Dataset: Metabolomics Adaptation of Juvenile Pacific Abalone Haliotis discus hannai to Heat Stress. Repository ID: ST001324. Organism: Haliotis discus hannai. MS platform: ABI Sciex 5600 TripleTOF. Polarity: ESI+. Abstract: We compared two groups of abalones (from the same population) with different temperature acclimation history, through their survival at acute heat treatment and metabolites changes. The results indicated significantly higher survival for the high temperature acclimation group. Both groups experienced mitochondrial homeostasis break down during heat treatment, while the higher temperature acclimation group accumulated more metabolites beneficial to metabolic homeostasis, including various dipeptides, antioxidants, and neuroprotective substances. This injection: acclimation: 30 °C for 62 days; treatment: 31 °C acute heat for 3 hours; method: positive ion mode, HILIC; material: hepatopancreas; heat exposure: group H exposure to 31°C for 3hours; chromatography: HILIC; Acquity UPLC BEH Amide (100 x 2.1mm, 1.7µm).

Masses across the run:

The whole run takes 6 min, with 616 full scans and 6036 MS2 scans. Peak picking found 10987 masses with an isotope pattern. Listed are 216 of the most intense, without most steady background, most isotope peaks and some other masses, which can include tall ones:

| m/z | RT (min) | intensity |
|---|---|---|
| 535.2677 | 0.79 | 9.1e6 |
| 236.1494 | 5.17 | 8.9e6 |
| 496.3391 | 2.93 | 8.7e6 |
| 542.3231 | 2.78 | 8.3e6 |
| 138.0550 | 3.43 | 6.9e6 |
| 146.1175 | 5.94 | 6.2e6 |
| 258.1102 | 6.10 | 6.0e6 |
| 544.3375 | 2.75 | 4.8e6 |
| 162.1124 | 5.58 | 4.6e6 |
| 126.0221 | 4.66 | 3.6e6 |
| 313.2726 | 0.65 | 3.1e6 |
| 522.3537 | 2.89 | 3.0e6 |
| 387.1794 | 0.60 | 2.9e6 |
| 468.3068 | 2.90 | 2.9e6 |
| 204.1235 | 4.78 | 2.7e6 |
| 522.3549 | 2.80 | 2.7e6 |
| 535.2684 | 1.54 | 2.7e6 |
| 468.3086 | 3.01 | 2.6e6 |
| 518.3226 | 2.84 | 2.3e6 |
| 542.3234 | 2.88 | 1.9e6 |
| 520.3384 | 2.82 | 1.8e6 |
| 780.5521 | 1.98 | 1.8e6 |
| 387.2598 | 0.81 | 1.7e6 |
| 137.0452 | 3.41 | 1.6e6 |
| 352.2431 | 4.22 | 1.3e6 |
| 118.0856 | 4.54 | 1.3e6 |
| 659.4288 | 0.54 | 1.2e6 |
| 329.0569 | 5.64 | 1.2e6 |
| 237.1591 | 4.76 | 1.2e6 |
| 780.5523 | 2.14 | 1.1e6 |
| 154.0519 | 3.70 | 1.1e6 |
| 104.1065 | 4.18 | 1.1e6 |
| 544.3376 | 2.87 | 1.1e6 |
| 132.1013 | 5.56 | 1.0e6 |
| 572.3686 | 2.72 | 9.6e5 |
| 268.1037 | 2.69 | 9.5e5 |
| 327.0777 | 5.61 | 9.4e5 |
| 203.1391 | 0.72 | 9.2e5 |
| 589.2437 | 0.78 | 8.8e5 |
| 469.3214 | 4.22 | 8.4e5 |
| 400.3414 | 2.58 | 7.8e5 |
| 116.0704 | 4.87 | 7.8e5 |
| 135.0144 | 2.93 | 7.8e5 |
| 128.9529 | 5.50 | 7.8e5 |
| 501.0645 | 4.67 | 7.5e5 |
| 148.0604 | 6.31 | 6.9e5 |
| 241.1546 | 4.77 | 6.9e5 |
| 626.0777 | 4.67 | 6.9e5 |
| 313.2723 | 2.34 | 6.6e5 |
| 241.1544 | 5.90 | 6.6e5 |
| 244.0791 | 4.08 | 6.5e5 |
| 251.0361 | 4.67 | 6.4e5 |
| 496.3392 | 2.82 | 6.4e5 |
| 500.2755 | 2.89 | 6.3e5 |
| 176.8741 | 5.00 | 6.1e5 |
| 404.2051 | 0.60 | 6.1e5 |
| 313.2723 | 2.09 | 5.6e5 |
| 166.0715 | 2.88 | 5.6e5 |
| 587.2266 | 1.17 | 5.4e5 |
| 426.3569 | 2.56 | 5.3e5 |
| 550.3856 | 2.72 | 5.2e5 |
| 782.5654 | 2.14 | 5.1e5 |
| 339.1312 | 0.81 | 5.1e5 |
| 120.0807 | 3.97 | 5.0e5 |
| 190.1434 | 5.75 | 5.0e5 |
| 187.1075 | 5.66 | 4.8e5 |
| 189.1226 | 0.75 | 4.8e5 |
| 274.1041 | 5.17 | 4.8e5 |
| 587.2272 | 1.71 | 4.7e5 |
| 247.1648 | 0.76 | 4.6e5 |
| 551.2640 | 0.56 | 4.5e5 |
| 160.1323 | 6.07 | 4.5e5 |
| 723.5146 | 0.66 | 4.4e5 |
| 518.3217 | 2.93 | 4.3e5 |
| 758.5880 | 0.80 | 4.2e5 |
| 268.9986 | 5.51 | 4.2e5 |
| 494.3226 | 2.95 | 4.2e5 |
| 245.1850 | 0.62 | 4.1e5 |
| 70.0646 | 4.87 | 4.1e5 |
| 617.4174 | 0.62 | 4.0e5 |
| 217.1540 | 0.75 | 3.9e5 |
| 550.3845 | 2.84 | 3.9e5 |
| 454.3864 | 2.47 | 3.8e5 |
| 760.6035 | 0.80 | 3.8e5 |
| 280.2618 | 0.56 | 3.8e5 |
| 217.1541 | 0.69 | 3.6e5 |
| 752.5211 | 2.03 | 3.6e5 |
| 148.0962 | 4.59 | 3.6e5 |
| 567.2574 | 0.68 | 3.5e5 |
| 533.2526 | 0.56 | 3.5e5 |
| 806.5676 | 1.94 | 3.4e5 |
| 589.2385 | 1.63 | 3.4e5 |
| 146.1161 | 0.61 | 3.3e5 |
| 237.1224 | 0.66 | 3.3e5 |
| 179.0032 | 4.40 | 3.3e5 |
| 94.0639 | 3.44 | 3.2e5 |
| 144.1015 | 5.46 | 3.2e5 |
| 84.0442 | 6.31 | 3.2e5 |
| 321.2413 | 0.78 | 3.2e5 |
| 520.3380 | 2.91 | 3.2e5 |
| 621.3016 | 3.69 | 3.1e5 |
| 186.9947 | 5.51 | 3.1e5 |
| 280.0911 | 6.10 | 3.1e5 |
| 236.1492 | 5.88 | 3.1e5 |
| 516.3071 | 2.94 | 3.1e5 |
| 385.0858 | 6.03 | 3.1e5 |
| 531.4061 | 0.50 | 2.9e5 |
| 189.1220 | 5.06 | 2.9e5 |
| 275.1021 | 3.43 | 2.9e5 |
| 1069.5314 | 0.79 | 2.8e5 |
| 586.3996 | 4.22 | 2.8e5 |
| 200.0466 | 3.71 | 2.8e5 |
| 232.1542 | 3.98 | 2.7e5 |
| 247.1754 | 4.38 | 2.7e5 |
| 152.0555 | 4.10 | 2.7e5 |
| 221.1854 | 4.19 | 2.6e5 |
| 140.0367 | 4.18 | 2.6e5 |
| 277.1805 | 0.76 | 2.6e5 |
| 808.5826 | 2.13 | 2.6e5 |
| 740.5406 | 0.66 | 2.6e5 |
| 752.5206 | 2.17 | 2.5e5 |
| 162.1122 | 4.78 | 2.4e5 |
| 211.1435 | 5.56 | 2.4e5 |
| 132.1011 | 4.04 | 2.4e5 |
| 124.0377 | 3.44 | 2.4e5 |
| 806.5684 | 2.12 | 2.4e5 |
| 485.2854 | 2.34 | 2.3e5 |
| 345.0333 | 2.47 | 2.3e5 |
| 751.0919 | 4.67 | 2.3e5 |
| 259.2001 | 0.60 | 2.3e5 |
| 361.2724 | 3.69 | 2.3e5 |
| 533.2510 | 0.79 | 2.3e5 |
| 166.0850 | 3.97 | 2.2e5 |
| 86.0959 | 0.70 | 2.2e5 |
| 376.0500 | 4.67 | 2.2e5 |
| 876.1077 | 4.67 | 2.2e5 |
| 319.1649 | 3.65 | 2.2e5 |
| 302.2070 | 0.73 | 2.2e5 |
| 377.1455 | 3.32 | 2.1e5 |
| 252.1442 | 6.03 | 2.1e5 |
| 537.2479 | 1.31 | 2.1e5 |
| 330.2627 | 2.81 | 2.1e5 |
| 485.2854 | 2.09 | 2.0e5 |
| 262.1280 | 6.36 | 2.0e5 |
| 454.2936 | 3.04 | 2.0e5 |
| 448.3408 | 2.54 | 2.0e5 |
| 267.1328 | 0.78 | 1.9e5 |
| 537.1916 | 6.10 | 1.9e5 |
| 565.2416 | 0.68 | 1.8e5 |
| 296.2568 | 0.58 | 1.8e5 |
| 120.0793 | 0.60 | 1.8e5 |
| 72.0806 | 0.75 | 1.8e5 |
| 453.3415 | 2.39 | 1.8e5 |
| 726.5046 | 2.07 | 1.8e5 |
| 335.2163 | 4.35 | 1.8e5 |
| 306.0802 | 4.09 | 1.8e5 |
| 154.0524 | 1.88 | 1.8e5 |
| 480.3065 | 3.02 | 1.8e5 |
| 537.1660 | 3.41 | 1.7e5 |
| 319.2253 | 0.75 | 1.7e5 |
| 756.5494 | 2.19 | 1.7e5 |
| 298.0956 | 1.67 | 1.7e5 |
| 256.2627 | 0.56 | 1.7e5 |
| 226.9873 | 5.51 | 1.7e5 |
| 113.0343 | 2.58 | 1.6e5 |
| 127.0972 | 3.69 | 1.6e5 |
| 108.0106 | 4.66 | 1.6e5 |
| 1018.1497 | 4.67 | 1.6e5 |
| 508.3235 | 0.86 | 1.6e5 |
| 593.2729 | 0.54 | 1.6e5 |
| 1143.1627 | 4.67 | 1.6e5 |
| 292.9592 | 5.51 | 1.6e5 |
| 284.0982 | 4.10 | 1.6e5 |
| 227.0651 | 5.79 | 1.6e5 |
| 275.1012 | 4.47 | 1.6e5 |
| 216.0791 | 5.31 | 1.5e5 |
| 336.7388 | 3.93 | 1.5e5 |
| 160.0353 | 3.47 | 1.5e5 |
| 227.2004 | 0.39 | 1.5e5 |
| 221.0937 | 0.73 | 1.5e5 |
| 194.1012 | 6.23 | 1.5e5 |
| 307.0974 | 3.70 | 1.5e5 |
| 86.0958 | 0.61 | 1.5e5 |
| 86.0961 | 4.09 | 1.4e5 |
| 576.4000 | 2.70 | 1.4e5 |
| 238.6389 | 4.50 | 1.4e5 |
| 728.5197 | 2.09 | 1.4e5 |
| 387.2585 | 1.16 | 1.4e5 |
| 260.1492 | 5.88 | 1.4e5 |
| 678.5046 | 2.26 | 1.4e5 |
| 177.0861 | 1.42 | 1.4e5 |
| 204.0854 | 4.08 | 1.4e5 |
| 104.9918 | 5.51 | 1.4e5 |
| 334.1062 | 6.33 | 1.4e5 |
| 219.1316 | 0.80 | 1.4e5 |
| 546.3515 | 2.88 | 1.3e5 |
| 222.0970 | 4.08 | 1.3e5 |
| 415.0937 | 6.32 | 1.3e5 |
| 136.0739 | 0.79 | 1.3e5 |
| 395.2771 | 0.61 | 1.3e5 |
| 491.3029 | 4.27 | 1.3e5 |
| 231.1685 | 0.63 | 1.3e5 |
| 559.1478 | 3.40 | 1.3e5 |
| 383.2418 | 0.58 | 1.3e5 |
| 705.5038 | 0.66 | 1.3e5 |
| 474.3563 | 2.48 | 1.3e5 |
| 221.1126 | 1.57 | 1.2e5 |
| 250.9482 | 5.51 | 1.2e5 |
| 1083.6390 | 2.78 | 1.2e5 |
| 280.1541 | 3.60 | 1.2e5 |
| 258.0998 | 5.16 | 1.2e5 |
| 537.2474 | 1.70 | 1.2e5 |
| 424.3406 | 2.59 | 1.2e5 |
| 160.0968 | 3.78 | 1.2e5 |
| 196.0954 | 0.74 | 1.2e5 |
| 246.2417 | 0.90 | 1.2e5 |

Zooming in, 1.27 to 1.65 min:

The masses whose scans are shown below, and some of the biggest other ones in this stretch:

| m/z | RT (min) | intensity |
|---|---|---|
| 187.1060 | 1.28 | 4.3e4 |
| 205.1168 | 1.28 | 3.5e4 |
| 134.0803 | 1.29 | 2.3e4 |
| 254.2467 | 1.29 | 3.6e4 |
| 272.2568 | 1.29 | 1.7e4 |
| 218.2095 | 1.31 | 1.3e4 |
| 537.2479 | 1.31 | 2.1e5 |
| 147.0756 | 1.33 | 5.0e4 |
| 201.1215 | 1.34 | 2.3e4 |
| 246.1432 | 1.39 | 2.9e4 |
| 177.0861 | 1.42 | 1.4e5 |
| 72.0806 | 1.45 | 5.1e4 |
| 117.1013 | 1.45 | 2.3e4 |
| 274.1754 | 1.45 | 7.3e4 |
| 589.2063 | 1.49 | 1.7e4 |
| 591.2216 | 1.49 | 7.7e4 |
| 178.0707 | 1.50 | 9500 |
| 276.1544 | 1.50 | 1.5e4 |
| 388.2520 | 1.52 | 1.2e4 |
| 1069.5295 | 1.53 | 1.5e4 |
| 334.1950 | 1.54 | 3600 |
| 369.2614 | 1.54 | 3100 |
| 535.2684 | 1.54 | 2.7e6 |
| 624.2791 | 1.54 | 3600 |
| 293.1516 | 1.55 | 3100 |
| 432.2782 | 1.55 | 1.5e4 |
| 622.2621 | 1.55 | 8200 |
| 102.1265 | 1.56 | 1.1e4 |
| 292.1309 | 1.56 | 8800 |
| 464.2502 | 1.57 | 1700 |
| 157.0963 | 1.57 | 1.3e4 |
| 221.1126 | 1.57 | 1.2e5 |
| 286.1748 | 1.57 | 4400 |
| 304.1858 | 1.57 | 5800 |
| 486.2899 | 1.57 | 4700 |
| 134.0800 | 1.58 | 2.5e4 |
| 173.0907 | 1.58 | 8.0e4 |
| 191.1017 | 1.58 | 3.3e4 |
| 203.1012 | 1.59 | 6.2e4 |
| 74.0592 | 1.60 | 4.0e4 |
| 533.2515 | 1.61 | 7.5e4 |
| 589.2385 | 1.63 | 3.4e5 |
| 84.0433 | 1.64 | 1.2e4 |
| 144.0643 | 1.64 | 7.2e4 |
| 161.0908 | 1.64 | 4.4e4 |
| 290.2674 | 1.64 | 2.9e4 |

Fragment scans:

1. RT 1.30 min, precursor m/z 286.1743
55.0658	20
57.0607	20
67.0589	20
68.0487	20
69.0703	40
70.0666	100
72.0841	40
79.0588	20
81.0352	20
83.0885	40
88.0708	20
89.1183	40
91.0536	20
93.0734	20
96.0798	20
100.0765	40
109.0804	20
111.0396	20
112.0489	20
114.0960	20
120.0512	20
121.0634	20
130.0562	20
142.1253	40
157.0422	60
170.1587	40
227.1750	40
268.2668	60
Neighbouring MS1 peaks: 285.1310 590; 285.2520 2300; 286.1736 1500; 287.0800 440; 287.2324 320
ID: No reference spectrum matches. Formula: undetermined. Small ions: 142.1253 C8H16NO+, 81.0352 C5H5O+, 70.0666 C4H8N+, 69.0703 C5H9+.

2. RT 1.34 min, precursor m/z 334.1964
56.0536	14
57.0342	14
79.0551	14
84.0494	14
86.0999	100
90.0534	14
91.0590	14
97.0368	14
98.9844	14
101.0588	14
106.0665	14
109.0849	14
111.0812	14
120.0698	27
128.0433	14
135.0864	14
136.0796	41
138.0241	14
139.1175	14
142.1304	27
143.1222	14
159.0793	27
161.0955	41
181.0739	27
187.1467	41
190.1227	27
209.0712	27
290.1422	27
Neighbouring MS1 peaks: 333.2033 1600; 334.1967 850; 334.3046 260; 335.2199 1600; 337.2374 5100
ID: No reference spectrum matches. Formula: undetermined. Small ions: 106.0665 C7H8N+, 79.0551 C6H7+, 57.0342 C3H5O+.

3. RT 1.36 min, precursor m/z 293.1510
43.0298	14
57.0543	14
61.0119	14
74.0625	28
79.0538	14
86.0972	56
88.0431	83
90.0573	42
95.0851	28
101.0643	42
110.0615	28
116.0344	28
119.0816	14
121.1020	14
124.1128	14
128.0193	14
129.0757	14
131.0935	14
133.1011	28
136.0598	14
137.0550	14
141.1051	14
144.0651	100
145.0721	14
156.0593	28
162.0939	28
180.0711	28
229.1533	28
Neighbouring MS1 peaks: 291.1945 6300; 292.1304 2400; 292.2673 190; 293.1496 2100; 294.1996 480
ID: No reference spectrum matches. Formula: undetermined. Small ions: 119.0816 C4H11N2O2+, 116.0344 C4H6NO3+, 86.0972 C5H12N+.

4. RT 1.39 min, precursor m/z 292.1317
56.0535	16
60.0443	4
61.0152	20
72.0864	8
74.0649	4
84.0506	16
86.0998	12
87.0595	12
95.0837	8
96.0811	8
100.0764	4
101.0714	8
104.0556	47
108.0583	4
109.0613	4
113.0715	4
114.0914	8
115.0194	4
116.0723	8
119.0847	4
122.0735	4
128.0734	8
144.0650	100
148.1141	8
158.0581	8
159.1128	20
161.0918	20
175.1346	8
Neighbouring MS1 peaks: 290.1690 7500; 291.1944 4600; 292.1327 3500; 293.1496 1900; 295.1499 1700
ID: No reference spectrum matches. Formula: undetermined. Small ions: 161.0918 C6H13N2O3+, 148.1141 C10H14N+, 116.0723 C5H10NO2+, 101.0714 C4H9N2O+.

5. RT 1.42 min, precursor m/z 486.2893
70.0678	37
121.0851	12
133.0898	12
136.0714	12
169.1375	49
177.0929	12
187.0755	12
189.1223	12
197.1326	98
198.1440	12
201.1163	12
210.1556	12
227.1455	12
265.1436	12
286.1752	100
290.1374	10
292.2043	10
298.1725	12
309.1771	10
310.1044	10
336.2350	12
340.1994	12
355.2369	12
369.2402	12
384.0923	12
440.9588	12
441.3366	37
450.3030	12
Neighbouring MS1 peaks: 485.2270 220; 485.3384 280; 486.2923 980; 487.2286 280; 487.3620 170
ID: Ion formula probably C22H40N5O7+. This scan alone may not settle the call.
Annotated peaks: 136.0714: C3H10N3O3+ | 177.0929: C11H13O2+ | 197.1326: C15H17+ | 227.1455: C16H19O+ | 286.1752: C8H24N5O6+ | 290.1374: C11H20N3O6+ | 292.2043: C16H26N3O2+ | 298.1725: C9H24N5O6+ | 309.1771: C11H25N4O6+ | 340.1994: C15H26N5O4+ | 355.2369: C17H31N4O4+

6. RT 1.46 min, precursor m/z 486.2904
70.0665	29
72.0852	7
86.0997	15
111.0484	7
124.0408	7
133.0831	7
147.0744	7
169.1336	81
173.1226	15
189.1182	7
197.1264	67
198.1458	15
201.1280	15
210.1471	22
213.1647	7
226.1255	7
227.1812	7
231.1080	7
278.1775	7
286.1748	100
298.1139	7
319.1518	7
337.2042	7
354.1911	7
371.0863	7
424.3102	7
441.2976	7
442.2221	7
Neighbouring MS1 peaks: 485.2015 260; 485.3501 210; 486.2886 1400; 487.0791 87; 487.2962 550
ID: Ion formula probably C22H40N5O7+. This scan alone may not settle the call.
Annotated peaks: 70.0665: C4H8N+ | 124.0408: C6H6NO2+ | 197.1264: C5H17N4O4+ | 201.1280: C14H17O+ | 210.1471: C7H20N3O4+ | 213.1647: C16H21+ | 226.1255: C15H16NO+ | 227.1812: C17H23+ | 278.1775: C16H24NO3+ | 286.1748: C8H24N5O6+ | 319.1518: C13H23N2O7+ | 354.1911: C18H28NO6+

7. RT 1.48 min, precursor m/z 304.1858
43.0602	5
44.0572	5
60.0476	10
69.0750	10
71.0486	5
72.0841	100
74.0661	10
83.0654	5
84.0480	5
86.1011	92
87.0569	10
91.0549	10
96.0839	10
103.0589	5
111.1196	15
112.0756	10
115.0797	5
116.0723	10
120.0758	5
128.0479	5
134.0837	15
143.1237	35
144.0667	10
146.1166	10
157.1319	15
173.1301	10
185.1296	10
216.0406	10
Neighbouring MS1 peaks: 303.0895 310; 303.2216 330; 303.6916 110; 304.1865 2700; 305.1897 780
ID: Ion formula probably C13H26N3O5+. This spectrum alone may not be enough to confirm it. Some main peaks are unassigned, so the spectrum may be mixed.

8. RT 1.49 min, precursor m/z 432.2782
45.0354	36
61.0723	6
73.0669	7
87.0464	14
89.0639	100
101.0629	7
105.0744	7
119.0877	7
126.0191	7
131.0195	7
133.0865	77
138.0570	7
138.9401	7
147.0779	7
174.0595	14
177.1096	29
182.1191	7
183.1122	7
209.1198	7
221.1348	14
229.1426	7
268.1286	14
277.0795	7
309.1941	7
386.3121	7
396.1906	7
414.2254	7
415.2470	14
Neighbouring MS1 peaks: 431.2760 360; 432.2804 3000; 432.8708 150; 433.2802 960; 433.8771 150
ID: Ion formula probably C18H42NO10+. This spectrum alone may not be enough to confirm it.

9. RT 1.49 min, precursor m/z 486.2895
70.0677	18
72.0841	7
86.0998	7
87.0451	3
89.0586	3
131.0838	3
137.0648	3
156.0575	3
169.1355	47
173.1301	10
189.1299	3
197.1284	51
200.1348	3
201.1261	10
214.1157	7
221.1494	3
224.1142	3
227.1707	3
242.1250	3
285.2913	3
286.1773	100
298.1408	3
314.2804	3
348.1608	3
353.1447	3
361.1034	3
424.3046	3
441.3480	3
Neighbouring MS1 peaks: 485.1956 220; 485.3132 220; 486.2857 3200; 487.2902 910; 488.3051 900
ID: Ion formula probably C22H40N5O7+. This scan alone may not settle the call.
Annotated peaks: 169.1355: C9H17N2O+ | 173.1301: C8H17N2O2+ | 201.1261: C9H17N2O3+ | 286.1773: C13H24N3O4+

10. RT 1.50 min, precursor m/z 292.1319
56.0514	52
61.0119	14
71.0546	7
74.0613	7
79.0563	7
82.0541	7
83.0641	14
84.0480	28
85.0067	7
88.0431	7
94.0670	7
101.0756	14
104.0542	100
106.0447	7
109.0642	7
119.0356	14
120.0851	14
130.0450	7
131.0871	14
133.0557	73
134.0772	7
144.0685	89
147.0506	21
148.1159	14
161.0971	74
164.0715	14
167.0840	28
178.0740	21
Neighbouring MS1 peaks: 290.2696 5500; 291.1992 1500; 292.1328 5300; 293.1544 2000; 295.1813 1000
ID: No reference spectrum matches. Formula candidates: C11H22N3O4S+ 0.09. Small ions: 131.0871 C10H11+, 94.0670 C6H8N+, 79.0563 C6H7+, 74.0613 C3H8NO+, 56.0514 C3H6N+.

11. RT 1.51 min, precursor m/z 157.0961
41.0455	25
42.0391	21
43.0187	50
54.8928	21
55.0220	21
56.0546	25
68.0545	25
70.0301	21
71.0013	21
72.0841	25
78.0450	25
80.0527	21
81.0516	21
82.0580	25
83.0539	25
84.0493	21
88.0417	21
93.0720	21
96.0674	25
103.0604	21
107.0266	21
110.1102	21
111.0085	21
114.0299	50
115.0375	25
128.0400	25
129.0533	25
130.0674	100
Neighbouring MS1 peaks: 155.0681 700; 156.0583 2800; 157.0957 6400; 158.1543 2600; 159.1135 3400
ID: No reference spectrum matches. Formula: undetermined. Small ions: 43.0187 C2H3O+.

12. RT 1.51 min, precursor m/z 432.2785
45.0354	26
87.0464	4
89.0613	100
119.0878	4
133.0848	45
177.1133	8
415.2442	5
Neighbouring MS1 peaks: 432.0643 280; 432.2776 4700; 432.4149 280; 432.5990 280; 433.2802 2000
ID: Ion formula probably C18H42NO10+. This spectrum alone may not be enough to confirm it.
Annotated peaks: 89.0613: C4H9O2+ | 177.1133: C8H17O4+
Chance of each structure for C18H38O10 [M+NH4]+: Nonaethylene glycol, OCCOCCOCCOCCOCCOCCOCCOCCOCCO 0.55 | none of these 0.45

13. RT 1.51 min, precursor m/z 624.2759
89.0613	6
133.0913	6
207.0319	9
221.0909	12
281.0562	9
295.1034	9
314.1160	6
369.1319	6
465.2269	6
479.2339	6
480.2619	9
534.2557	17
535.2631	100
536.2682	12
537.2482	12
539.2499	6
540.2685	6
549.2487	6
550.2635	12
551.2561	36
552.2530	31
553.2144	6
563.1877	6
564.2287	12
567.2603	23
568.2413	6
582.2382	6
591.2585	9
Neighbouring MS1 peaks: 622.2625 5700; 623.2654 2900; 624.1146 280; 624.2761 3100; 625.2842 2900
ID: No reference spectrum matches. Formula: undetermined. Small ions: 89.0613 C4H9O2+.

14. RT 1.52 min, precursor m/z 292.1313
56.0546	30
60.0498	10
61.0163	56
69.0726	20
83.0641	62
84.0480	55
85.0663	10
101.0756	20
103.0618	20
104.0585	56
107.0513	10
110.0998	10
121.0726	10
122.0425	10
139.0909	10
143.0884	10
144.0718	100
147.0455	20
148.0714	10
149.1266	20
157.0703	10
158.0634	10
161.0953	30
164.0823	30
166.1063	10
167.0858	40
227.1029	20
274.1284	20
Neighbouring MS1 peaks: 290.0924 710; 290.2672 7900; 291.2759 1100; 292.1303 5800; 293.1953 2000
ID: Ion formula probably C11H22N3O4S+.
Annotated peaks: 107.0513: C7H7O+ | 147.0455: C9H7O2+ | 148.0714: C4H10N3O3+ | 157.0703: C8H13OS+ | 158.0634: C7H12NOS+ | 164.0823: C8H10N3O+ | 167.0858: C5H15N2O2S+ | 227.1029: C10H15N2O4+

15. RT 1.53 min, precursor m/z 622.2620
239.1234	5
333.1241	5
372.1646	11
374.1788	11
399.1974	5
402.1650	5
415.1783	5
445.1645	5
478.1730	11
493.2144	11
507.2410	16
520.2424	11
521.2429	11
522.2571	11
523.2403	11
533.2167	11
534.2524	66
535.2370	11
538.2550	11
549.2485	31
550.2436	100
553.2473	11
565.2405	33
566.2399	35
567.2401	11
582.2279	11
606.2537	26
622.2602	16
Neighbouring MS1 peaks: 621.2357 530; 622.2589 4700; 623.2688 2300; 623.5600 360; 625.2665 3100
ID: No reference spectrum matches. Formula candidates: C27H45NO13P+ 0.12.

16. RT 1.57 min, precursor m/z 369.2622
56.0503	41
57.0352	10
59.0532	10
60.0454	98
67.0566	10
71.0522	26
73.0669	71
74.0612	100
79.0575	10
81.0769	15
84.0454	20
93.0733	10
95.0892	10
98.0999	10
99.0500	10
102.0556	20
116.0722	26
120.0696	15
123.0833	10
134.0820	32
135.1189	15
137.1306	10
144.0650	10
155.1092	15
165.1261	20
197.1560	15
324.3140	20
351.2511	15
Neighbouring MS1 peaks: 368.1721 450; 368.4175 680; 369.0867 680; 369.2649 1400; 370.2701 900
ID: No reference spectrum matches. Formula: undetermined. Small ions: 155.1092 C9H15O2+, 135.1189 C10H15+, 134.0820 C5H12NO3+, 116.0722 C5H10NO2+, 102.0556 C4H8NO2+, 84.0454 C4H6NO+, 74.0612 C3H8NO+, 73.0669 C4H9O+, 60.0454 C2H6NO+, 57.0352 C3H5O+, 56.0503 C3H6N+.

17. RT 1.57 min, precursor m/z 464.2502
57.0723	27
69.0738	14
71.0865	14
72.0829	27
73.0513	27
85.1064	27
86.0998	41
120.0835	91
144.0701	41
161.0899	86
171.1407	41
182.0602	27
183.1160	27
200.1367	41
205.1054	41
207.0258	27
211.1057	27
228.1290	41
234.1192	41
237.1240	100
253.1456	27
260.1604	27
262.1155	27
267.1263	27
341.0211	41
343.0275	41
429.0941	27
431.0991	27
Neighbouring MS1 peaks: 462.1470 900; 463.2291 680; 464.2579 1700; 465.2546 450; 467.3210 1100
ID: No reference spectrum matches. Formula: undetermined. Small ions: 171.1407 C10H19O2+, 72.0829 C4H10N+, 71.0865 C5H11+.

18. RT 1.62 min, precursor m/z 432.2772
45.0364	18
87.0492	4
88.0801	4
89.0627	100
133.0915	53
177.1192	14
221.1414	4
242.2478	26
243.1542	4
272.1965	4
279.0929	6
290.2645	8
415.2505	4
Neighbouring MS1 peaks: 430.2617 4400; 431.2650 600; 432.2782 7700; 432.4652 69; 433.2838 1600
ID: Ion formula probably C18H42NO10+. This spectrum alone may not be enough to confirm it. Some main peaks are unassigned, so the spectrum may be mixed.

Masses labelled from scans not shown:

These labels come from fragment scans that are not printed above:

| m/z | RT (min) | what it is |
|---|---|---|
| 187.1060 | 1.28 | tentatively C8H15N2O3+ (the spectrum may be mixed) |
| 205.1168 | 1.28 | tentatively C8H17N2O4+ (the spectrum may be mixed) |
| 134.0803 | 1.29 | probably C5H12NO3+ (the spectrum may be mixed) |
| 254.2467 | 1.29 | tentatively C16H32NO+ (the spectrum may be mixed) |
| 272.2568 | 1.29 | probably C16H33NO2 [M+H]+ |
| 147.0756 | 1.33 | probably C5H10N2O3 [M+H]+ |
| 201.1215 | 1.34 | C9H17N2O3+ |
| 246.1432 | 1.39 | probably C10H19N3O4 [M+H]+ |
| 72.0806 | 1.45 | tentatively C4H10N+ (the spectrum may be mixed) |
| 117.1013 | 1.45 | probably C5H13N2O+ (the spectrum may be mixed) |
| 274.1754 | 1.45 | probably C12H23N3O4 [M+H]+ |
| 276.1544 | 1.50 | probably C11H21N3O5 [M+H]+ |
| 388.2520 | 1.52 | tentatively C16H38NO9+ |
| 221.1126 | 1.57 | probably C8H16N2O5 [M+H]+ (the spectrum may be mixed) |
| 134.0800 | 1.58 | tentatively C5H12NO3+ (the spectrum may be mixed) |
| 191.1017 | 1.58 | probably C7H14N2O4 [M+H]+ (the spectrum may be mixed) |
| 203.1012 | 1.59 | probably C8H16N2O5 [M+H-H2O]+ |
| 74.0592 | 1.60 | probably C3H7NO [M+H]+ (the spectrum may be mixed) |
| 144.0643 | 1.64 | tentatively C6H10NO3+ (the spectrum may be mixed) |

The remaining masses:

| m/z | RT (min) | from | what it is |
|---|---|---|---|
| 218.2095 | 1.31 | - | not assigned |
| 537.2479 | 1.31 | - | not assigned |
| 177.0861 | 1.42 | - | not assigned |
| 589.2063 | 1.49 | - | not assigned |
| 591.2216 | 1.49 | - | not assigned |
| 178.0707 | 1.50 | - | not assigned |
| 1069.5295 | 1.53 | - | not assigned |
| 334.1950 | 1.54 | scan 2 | not assigned |
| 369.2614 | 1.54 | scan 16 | not assigned |
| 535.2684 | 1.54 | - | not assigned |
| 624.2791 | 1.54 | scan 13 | not assigned |
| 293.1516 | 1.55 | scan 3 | not assigned |
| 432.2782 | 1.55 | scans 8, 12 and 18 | tentatively C18H42NO10+ |
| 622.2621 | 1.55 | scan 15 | not assigned |
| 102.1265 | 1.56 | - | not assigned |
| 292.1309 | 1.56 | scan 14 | tentatively C11H22N3O4S+ |
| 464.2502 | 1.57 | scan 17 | not assigned |
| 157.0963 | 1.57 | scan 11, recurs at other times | not assigned (perhaps background, or a peak's tail) |
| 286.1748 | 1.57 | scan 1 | not assigned |
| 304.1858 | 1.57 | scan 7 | tentatively C13H26N3O5+ (the spectrum may be mixed) |
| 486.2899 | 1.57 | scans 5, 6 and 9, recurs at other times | tentatively C22H40N5O7+ (perhaps background, or a peak's tail) |
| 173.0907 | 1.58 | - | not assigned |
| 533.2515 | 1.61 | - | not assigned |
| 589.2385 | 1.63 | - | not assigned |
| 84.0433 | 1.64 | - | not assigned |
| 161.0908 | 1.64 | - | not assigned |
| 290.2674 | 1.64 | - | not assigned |